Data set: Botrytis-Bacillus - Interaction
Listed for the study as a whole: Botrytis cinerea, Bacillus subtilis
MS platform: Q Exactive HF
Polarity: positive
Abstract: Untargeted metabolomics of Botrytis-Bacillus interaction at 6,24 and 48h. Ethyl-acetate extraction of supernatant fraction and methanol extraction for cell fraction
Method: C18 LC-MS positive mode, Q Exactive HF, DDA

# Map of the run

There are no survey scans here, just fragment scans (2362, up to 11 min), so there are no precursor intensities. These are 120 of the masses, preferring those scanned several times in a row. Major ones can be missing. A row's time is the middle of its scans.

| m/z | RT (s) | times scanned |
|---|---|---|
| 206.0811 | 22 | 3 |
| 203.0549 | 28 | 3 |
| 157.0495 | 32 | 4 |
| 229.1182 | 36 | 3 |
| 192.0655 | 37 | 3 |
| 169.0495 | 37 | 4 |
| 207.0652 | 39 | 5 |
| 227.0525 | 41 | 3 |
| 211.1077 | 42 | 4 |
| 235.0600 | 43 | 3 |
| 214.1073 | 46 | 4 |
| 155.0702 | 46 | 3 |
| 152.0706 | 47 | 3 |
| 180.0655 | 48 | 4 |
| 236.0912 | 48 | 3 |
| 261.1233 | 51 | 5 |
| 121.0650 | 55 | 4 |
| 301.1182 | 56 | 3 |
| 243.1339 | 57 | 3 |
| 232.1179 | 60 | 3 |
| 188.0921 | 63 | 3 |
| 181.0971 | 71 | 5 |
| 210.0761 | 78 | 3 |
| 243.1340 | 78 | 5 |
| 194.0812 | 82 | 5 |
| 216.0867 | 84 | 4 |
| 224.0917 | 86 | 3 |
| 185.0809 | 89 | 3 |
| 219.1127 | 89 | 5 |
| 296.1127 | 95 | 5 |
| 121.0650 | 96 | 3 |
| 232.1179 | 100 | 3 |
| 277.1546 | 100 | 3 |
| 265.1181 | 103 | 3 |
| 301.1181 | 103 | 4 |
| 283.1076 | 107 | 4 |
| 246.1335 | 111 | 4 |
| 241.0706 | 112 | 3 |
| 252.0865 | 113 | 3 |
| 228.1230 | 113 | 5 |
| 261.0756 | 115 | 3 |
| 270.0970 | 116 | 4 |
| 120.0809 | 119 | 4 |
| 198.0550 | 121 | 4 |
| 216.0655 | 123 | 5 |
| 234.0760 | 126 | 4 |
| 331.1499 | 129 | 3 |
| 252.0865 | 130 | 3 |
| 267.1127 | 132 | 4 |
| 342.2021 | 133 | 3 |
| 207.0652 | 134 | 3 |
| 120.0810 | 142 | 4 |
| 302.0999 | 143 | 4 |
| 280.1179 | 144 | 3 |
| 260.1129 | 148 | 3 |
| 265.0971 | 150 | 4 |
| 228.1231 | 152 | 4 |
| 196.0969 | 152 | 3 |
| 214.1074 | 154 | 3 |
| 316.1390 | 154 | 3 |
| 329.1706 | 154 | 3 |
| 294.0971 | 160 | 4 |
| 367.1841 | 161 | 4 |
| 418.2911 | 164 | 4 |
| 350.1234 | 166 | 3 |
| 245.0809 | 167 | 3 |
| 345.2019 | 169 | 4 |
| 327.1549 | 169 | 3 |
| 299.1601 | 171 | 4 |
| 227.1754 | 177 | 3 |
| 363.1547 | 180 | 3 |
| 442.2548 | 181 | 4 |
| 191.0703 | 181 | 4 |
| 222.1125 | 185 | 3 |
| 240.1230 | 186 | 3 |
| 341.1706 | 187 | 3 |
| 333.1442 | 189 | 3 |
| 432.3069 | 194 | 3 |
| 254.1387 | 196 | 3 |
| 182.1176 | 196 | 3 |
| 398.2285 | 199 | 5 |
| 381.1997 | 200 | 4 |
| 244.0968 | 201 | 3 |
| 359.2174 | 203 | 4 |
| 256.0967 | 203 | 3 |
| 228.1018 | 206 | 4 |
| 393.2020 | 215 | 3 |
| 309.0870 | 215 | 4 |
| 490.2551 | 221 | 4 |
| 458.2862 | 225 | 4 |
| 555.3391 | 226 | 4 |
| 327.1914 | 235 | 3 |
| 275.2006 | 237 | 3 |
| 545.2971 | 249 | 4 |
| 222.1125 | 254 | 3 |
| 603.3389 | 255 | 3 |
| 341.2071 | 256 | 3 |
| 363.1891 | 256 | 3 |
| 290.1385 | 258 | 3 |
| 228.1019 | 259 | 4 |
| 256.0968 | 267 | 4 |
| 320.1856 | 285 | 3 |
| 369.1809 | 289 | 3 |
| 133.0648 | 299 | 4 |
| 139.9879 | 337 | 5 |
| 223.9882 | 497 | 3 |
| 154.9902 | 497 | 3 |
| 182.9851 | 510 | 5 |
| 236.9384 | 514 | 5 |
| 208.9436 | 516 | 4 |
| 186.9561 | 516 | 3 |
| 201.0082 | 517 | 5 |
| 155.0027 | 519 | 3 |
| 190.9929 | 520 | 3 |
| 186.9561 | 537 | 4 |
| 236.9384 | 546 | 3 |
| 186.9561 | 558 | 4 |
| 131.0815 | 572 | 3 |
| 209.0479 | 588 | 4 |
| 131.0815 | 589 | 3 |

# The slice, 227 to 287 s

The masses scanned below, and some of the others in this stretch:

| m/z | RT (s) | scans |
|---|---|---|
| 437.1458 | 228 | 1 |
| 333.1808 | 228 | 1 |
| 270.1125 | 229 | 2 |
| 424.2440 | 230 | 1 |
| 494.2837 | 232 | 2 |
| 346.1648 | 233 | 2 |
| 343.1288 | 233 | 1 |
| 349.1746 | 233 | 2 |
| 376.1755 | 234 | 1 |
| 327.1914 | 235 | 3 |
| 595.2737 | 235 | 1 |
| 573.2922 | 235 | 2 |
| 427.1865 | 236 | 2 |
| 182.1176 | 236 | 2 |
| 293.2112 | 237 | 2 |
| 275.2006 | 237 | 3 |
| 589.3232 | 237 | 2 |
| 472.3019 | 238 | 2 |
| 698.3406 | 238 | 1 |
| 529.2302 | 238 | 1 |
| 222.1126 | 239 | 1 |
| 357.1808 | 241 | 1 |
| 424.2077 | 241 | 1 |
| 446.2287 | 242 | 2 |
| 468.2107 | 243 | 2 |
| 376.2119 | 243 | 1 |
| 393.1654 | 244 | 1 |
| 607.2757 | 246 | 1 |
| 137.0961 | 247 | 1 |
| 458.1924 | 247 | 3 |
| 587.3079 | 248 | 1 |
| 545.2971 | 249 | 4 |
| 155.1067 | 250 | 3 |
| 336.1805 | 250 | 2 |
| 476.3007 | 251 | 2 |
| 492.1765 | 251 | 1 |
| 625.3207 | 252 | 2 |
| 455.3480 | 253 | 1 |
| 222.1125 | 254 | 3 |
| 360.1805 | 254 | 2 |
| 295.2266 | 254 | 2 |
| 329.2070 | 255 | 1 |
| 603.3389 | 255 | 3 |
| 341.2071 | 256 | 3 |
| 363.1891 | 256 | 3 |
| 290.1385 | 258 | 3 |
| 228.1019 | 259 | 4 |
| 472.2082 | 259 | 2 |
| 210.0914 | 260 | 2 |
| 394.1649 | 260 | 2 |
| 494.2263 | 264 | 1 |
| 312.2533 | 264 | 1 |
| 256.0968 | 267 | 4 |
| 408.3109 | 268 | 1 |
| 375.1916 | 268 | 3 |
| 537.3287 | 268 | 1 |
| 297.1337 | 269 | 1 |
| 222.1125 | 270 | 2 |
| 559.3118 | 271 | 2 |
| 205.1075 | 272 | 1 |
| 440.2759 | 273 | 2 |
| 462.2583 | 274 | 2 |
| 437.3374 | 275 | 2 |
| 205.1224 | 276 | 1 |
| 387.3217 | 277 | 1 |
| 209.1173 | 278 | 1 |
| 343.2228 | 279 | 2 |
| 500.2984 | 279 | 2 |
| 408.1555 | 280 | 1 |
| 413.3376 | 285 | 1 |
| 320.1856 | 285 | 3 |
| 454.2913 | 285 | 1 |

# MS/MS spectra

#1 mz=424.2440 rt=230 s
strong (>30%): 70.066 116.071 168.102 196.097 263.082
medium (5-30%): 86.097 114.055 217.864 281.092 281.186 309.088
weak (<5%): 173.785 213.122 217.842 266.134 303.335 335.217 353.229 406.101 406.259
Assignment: C21H34N3O6+; most likely C21H33N3O6 as [M+H]+. No structure assigned. Confidence 0.94.
Annotated peaks: 70.066 C4H8N+; 86.097 C5H12N+; 114.055 C5H8NO2+; 116.071 C5H10NO2+; 168.102 C9H14NO2+; 196.097 C10H14NO3+

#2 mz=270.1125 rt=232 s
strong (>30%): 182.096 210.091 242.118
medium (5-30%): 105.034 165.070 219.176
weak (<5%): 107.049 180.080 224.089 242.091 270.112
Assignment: C16H16NO3+; most likely C16H15NO3 as [M+H]+. No structure assigned. Confidence 0.97.
Annotated peaks: 105.034 C7H5O+; 165.070 C13H9+; 180.080 C13H10N+ loss of C3H6O3; 182.096 C13H12N+ loss of C3H4O3; 210.091 C14H12NO+ loss of C2H4O2; 242.118 C15H16NO2+ loss of CO; 270.112 C16H16NO3+ precursor

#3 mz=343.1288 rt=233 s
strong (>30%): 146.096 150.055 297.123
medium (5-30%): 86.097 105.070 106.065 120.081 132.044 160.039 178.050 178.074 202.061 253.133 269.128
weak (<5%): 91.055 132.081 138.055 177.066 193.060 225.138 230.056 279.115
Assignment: C18H19N2O5+; most likely C18H18N2O5 as [M+H]+. No structure assigned. Confidence 0.95. Class: Carboxylic acids and derivatives.
Annotated peaks: 86.097 C5H12N+; 105.070 C8H9+; 106.065 C7H8N+; 120.081 C8H10N+; 132.044 C8H6NO+; 132.081 C9H10N+; 138.055 C7H8NO2+; 146.096 C10H12N+; 150.055 C8H8NO2+; 160.039 C9H6NO2+; 178.050 C9H8NO3+; 253.133 C16H17N2O+ loss of C2H2O4

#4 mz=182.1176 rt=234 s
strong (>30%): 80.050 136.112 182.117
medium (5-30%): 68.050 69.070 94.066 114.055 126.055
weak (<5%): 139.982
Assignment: Ion formula C10H16NO2+; adduct and structure open. May be an in-source fragment. Confidence 1.00.
Annotated peaks: 68.050 C4H6N+; 69.070 C5H9+; 80.050 C5H6N+; 94.066 C6H8N+ loss of C4H8O2; 114.055 C5H8NO2+ loss of C5H8; 126.055 C6H8NO2+ loss of C4H8; 136.112 C9H14N+ loss of CH2O2; 182.117 C10H16NO2+ precursor

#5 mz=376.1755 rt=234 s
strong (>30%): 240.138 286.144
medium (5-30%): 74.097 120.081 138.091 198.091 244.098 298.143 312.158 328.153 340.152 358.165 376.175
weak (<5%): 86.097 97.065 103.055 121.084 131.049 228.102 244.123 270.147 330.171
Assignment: Ion formula C20H26NO6+; adduct and structure open. Confidence 1.00.
Annotated peaks: 74.097 C4H12N+; 86.097 C5H12N+; 103.055 C8H7+; 120.081 C8H10N+; 131.049 C9H7O+; 138.091 C8H12NO+; 198.091 C13H12NO+; 240.138 C16H18NO+; 244.098 C14H14NO3+; 286.144 C17H20NO3+ loss of C3H6O3; 330.171 C19H24NO4+ loss of CH2O2; 358.165 C20H24NO5+ loss of H2O; 376.175 C20H26NO6+ precursor

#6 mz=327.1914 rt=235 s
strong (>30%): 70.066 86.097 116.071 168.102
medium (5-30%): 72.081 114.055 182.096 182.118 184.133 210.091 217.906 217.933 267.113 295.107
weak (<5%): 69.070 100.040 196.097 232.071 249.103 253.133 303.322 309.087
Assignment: C16H27N2O5+; most likely C16H26N2O5 as [M+H]+. No structure assigned. Confidence 0.98.
Annotated peaks: 69.070 C5H9+; 70.066 C4H8N+; 72.081 C4H10N+; 86.097 C5H12N+; 114.055 C5H8NO2+; 116.071 C5H10NO2+; 168.102 C9H14NO2+; 182.096 C13H12N+; 182.118 C10H16NO2+; 184.133 C10H18NO2+; 196.097 C10H14NO3+; 210.091 C14H12NO+

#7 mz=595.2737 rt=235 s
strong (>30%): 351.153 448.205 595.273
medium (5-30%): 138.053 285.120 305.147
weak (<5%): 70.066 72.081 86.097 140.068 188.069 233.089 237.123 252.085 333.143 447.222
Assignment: C29H40N4NaO8+; most likely C29H40N4O8 as [M+Na]+. No structure assigned.

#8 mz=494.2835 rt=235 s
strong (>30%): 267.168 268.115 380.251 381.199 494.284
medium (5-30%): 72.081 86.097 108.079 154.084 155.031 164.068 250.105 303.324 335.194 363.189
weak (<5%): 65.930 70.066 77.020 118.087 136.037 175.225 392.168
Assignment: C23H41N3NaO7+; most likely C23H41N3O7 as [M+Na]+. No structure assigned. Confidence 0.99.
Annotated peaks: 70.066 C4H8N+; 72.081 C4H10N+; 86.097 C5H12N+; 108.079 C5H11NNa+; 118.087 C5H12NO2+; 136.037 C5H7NNaO2+; 154.084 C6H13NNaO2+; 164.068 C4H10N3O4+; 267.168 C12H24N2NaO3+; 335.194 C16H28N2NaO4+; 363.189 C17H28N2NaO5+; 381.199 C17H30N2NaO6+; 392.168 C18H27NNaO7+; 494.284 C23H41N3NaO7+ precursor

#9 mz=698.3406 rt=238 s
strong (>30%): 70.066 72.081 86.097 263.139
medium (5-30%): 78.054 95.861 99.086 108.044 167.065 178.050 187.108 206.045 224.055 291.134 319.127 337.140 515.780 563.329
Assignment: Low-mass fragments fit 108.044 C6H6NO+, 86.097 C5H12N+, 72.081 C4H10N+, 70.066 C4H8N+. Ranked ion formulas (unconfirmed): C38H49N3NaO8+, score 0.08. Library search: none.

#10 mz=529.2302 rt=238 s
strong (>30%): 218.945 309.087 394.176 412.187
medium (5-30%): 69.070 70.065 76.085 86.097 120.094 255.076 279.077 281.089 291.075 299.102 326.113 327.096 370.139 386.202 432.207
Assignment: Low-mass fragments fit 86.097 C5H12N+, 70.065 C4H8N+, 69.070 C5H9+. Formula: undetermined. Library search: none.

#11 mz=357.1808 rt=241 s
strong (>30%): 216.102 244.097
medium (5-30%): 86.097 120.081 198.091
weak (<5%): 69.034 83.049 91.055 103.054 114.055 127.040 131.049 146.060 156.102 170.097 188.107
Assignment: C20H25N2O4+; most likely C20H24N2O4 as [M+H]+. No structure assigned. Confidence 0.86.
Annotated peaks: 86.097 C5H12N+; 91.055 C7H7+; 120.081 C8H10N+; 131.049 C9H7O+; 146.060 C9H8NO+; 198.091 C13H12NO+; 216.102 C13H14NO2+; 244.097 C14H14NO3+

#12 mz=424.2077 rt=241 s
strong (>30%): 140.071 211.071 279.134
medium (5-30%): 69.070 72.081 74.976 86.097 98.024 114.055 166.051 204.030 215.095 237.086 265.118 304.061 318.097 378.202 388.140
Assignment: C20H30N3O7+; most likely C20H29N3O7 as [M+H]+. No structure assigned. Confidence 0.92.
Annotated peaks: 69.070 C5H9+; 72.081 C4H10N+; 86.097 C5H12N+; 98.024 C4H4NO2+; 114.055 C5H8NO2+; 140.071 C7H10NO2+; 166.051 C8H8NO3+; 204.030 C10H6NO4+; 211.071 C9H11N2O4+; 265.118 C13H17N2O4+; 279.134 C14H19N2O4+

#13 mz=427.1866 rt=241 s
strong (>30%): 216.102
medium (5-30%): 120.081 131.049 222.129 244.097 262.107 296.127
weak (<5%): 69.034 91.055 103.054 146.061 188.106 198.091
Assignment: C23H27N2O6+; most likely C23H26N2O6 as [M+H]+. No structure assigned. Confidence 0.95.
Annotated peaks: 120.081 C8H10N+; 131.049 C9H7O+; 146.061 C9H8NO+; 216.102 C13H14NO2+; 222.129 C16H16N+; 244.097 C14H14NO3+; 262.107 C14H16NO4+
Ranked candidates for C23H26N2O6 [M+H]+: 12% O=C(CCCC(=O)NC(Cc1ccccc1)C(=O)O)NC(Cc1ccccc1)C(=O)O (in silico); 88% something else

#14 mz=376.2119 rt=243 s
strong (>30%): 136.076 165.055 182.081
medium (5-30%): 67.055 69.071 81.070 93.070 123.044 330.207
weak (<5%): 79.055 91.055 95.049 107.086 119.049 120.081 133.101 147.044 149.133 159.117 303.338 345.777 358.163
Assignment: C21H30NO5+; most likely C21H29NO5 as [M+H]+. No structure assigned. Confidence 0.81. Class: Carboxylic acids and derivatives.
Annotated peaks: 67.055 C5H7+; 69.071 C5H9+; 81.070 C6H9+; 91.055 C7H7+; 93.070 C7H9+; 123.044 C7H7O2+; 136.076 C8H10NO+; 147.044 C9H7O2+; 149.133 C11H17+; 165.055 C9H9O3+; 182.081 C9H12NO3+; 330.207 C20H28NO3+ loss of CH2O2

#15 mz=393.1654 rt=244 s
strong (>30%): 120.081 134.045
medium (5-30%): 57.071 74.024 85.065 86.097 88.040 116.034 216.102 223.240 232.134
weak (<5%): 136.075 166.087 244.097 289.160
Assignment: C19H25N2O7+; most likely C19H24N2O7 as [M+H]+. No structure assigned. Confidence 0.99. Class: Carboxylic acids and derivatives.
Annotated peaks: 57.071 C4H9+; 74.024 C2H4NO2+; 85.065 C5H9O+; 86.097 C5H12N+; 88.040 C3H6NO2+; 116.034 C4H6NO3+; 120.081 C8H10N+; 134.045 C4H8NO4+; 216.102 C13H14NO2+; 232.134 C14H18NO2+

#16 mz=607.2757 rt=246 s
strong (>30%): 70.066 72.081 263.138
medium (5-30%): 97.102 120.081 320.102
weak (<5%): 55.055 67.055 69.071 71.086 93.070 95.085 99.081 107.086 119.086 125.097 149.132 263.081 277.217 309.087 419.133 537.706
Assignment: Low-mass fragments fit 120.081 C8H10N+, 97.102 C7H13+, 72.081 C4H10N+, 70.066 C4H8N+. Formula: undetermined. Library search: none.

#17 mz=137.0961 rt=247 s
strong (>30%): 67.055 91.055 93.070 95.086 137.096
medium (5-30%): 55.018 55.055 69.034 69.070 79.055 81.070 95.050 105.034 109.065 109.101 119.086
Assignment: Ion formula C9H13O+; adduct and structure open. Confidence 1.00.
Annotated peaks: 55.018 C3H3O+ loss of C6H10; 55.055 C4H7+ loss of C5H6O; 67.055 C5H7+ loss of C4H6O; 69.034 C4H5O+ loss of C5H8; 69.070 C5H9+ loss of C4H4O; 79.055 C6H7+ loss of C3H6O; 81.070 C6H9+ loss of C3H4O; 91.055 C7H7+ loss of C2H6O; 93.070 C7H9+ loss of C2H4O; 95.050 C6H7O+ loss of C3H6; 95.086 C7H11+ loss of C2H2O; 109.065 C7H9O+ loss of C2H4; 109.101 C8H13+ loss of CO; 119.086 C9H11+ loss of H2O; 137.096 C9H13O+ precursor

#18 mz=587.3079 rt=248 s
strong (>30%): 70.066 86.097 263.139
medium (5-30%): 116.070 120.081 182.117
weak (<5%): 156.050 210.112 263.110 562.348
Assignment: Low-mass fragments fit 120.081 C8H10N+, 86.097 C5H12N+, 70.066 C4H8N+. Ranked ion formulas (unconfirmed): C30H43N4O8+, score 0.12. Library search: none.

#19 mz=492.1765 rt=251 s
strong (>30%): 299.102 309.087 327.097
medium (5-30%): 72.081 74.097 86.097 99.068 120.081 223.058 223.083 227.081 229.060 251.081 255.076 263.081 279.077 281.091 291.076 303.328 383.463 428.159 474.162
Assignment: C26H26N3O7+; most likely C26H25N3O7 as [M+H]+. No structure assigned. Confidence 0.97.
Annotated peaks: 72.081 C4H10N+; 74.097 C4H12N+; 86.097 C5H12N+; 120.081 C8H10N+; 223.058 C6H11N2O7+; 227.081 C13H11N2O2+; 279.077 C16H11N2O3+; 281.091 C13H15NO6+•; 309.087 C17H13N2O4+; 327.097 C17H15N2O5+

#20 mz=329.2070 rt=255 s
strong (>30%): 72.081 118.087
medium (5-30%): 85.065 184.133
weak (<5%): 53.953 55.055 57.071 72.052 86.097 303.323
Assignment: C16H29N2O5+; most likely C16H28N2O5 as [M+H]+. No structure assigned. Confidence 0.97.
Annotated peaks: 57.071 C4H9+; 72.081 C4H10N+; 85.065 C5H9O+; 118.087 C5H12NO2+; 184.133 C10H18NO2+
Ranked candidates for C16H28N2O5 [M+H]+: 10% CC(C)CC(=O)C(=O)NC(C(=O)NC(C(=O)O)C(C)C)C(C)C (in silico); 90% something else

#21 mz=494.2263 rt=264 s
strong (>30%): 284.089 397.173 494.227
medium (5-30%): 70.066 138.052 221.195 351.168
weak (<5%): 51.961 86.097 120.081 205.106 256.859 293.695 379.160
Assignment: C25H33N3NaO6+; most likely C25H33N3O6 as [M+Na]+. No structure assigned. Confidence 0.91.
Annotated peaks: 70.066 C4H8N+; 86.097 C5H12N+; 120.081 C8H10N+; 138.052 C5H9NNaO2+; 284.089 C11H14N3O6+; 351.168 C19H24N2NaO3+; 397.173 C20H26N2NaO5+ loss of C5H7NO; 494.227 C25H33N3NaO6+ precursor

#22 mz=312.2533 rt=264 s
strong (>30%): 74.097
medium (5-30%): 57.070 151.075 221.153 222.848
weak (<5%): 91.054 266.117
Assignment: Best ion formula, uncertain: C18H34NO3+. Confidence 0.90.
Annotated peaks: 57.070 C4H9+; 74.097 C4H12N+; 151.075 C9H11O2+

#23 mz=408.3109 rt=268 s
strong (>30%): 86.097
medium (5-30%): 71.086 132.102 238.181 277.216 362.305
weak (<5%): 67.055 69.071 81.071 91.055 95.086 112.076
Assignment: C24H42NO4+; most likely C24H41NO4 as [M+H]+. No structure assigned. Confidence 0.94.
Annotated peaks: 71.086 C5H11+; 86.097 C5H12N+; 95.086 C7H11+; 132.102 C6H14NO2+; 238.181 C14H24NO2+

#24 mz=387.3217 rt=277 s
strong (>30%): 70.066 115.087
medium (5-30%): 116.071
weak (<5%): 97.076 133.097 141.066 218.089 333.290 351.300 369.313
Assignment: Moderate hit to 3-hydroxyhexadecanoyl ornithine, CCCCCCCCCCCCCC(O)CC(=O)NC(CCCN)C(=O)O; C21H42N2O4 as [M+H]+. The formula is firmer than the structure. Branching and double-bond position are not determined by this spectrum.
Annotated peaks: 70.066 C4H8N+; 115.087 C5H11N2O+; 116.071 C5H10NO2+; 133.097 C5H13N2O2+; 369.313 C21H41N2O3+ loss of H2O

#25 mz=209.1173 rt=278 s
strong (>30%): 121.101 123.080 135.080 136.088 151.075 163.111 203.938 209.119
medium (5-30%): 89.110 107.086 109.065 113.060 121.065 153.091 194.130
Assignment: Ion formula C12H17O3+; adduct and structure open. May be an in-source fragment. Confidence 1.00.
Annotated peaks: 107.086 C8H11+; 109.065 C7H9O+; 113.060 C6H9O2+ loss of C6H8O; 121.065 C8H9O+ loss of C4H8O2; 121.101 C9H13+ loss of C3H4O3; 123.080 C8H11O+ loss of C4H6O2; 135.080 C9H11O+ loss of C3H6O2; 136.088 C9H12O+•; 151.075 C9H11O2+ loss of C3H6O; 153.091 C9H13O2+ loss of C3H4O; 209.119 C12H17O3+ precursor

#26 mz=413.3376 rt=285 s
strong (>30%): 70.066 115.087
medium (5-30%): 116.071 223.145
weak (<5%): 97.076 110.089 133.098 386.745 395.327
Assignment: C23H45N2O4+; most likely C23H44N2O4 as [M+H]+. No structure assigned. Confidence 0.96. Class: Carboxylic acids and derivatives.
Annotated peaks: 70.066 C4H8N+; 115.087 C5H11N2O+; 116.071 C5H10NO2+; 223.145 C12H19N2O2+; 395.327 C23H43N2O3+ loss of H2O

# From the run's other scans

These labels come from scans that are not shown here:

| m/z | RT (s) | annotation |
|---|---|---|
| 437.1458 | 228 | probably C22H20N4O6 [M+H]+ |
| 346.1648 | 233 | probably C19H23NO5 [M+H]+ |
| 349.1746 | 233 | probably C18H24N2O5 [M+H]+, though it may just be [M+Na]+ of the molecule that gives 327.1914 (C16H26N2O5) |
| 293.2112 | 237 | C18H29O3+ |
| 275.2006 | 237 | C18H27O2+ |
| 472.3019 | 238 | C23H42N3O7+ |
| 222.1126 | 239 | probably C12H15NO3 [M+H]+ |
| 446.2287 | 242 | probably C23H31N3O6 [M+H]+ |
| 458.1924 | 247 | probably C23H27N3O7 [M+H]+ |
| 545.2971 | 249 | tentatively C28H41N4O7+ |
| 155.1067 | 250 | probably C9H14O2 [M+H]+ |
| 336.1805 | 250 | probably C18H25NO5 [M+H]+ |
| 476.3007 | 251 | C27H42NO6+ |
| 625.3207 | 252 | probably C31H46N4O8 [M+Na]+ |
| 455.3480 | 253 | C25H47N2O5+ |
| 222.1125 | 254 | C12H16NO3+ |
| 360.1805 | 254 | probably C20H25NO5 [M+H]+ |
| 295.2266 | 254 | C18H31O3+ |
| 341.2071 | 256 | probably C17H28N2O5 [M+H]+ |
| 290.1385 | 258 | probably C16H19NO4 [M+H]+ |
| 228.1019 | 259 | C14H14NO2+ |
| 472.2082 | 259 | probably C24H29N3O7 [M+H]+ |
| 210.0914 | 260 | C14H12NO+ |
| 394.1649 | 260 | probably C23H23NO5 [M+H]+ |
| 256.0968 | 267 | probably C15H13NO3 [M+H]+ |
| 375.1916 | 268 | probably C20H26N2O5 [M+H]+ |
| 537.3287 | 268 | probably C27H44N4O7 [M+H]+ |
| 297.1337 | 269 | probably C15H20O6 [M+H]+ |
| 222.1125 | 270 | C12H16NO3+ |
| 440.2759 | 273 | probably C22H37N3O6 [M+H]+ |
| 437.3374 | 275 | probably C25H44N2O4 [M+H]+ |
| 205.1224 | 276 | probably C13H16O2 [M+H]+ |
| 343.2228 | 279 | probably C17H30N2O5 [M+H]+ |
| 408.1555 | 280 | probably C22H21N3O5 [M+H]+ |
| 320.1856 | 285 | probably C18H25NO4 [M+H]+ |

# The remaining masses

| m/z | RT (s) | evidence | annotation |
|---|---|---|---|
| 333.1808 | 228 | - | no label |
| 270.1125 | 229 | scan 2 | probably C16H15NO3 [M+H]+ |
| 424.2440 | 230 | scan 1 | probably C21H33N3O6 [M+H]+ |
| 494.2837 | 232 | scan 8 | probably C23H41N3O7 [M+Na]+ |
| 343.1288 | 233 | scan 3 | probably C18H18N2O5 [M+H]+ |
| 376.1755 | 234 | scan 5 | C20H26NO6+ |
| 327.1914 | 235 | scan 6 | probably C16H26N2O5 [M+H]+ |
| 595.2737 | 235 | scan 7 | probably C29H40N4O8 [M+Na]+ |
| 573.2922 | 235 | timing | probably [M+H]+ of the molecule that gives 595.2737 (C29H40N4O8) |
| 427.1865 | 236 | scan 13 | probably C23H26N2O6 [M+H]+ |
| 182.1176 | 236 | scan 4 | C10H16NO2+ |
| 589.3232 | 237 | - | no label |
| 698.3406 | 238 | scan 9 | no label |
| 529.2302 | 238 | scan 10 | no label |
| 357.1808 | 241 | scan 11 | probably C20H24N2O4 [M+H]+ |
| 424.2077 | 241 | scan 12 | probably C20H29N3O7 [M+H]+ |
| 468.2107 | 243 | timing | probably [M+Na]+ of the molecule that gives 446.2287 (C23H31N3O6) |
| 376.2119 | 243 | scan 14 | probably C21H29NO5 [M+H]+ |
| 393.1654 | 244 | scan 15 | probably C19H24N2O7 [M+H]+ |
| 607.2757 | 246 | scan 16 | no label |
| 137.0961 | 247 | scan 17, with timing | probably [M+H-H2O]+ of the molecule that gives 155.1067 (C9H14O2) |
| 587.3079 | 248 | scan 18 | no label |
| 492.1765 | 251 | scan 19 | probably C26H25N3O7 [M+H]+ |
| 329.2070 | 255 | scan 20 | probably C16H28N2O5 [M+H]+ |
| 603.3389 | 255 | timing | probably [M+H]+ of the molecule that gives 625.3207 (C31H46N4O8) |
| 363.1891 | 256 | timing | probably [M+Na]+ of the molecule that gives 341.2071 (C17H28N2O5) |
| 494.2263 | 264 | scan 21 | probably C25H33N3O6 [M+Na]+ |
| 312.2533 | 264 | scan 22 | tentatively C18H34NO3+ |
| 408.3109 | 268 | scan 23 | probably C24H41NO4 [M+H]+ |
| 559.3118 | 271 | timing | probably [M+Na]+ of the molecule that gives 537.3287 (C27H44N4O7) |
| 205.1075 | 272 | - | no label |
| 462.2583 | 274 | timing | probably [M+Na]+ of the molecule that gives 440.2759 (C22H37N3O6) |
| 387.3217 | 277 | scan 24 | tentatively 3-hydroxyhexadecanoyl ornithine or an isomer, C21H42N2O4 [M+H]+ |
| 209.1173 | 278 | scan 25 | C12H17O3+ |
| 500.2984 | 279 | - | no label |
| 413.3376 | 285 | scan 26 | probably C23H44N2O4 [M+H]+ |
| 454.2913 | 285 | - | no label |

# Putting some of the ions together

- At 235 s, 2 masses probably come from one molecule, C29H40N4O8: 595.2737 [M+Na]+ and 573.2922 [M+H]+.
- At 242 s, 2 masses probably come from one molecule, C23H31N3O6: 446.2287 [M+H]+ and 468.2107 [M+Na]+.
- At 250 s, 2 masses probably come from one molecule, C9H14O2: 155.1067 [M+H]+ and 137.0961 [M+H-H2O]+.
- At 252 s, 2 masses probably come from one molecule, C31H46N4O8: 625.3207 [M+Na]+ and 603.3389 [M+H]+.
- At 256 s, 2 masses probably come from one molecule, C17H28N2O5: 341.2071 [M+H]+ and 363.1891 [M+Na]+.
- At 268 s, 2 masses probably come from one molecule, C27H44N4O7: 537.3287 [M+H]+ and 559.3118 [M+Na]+.
- At 273 s, 2 masses probably come from one molecule, C22H37N3O6: 440.2759 [M+H]+ and 462.2583 [M+Na]+.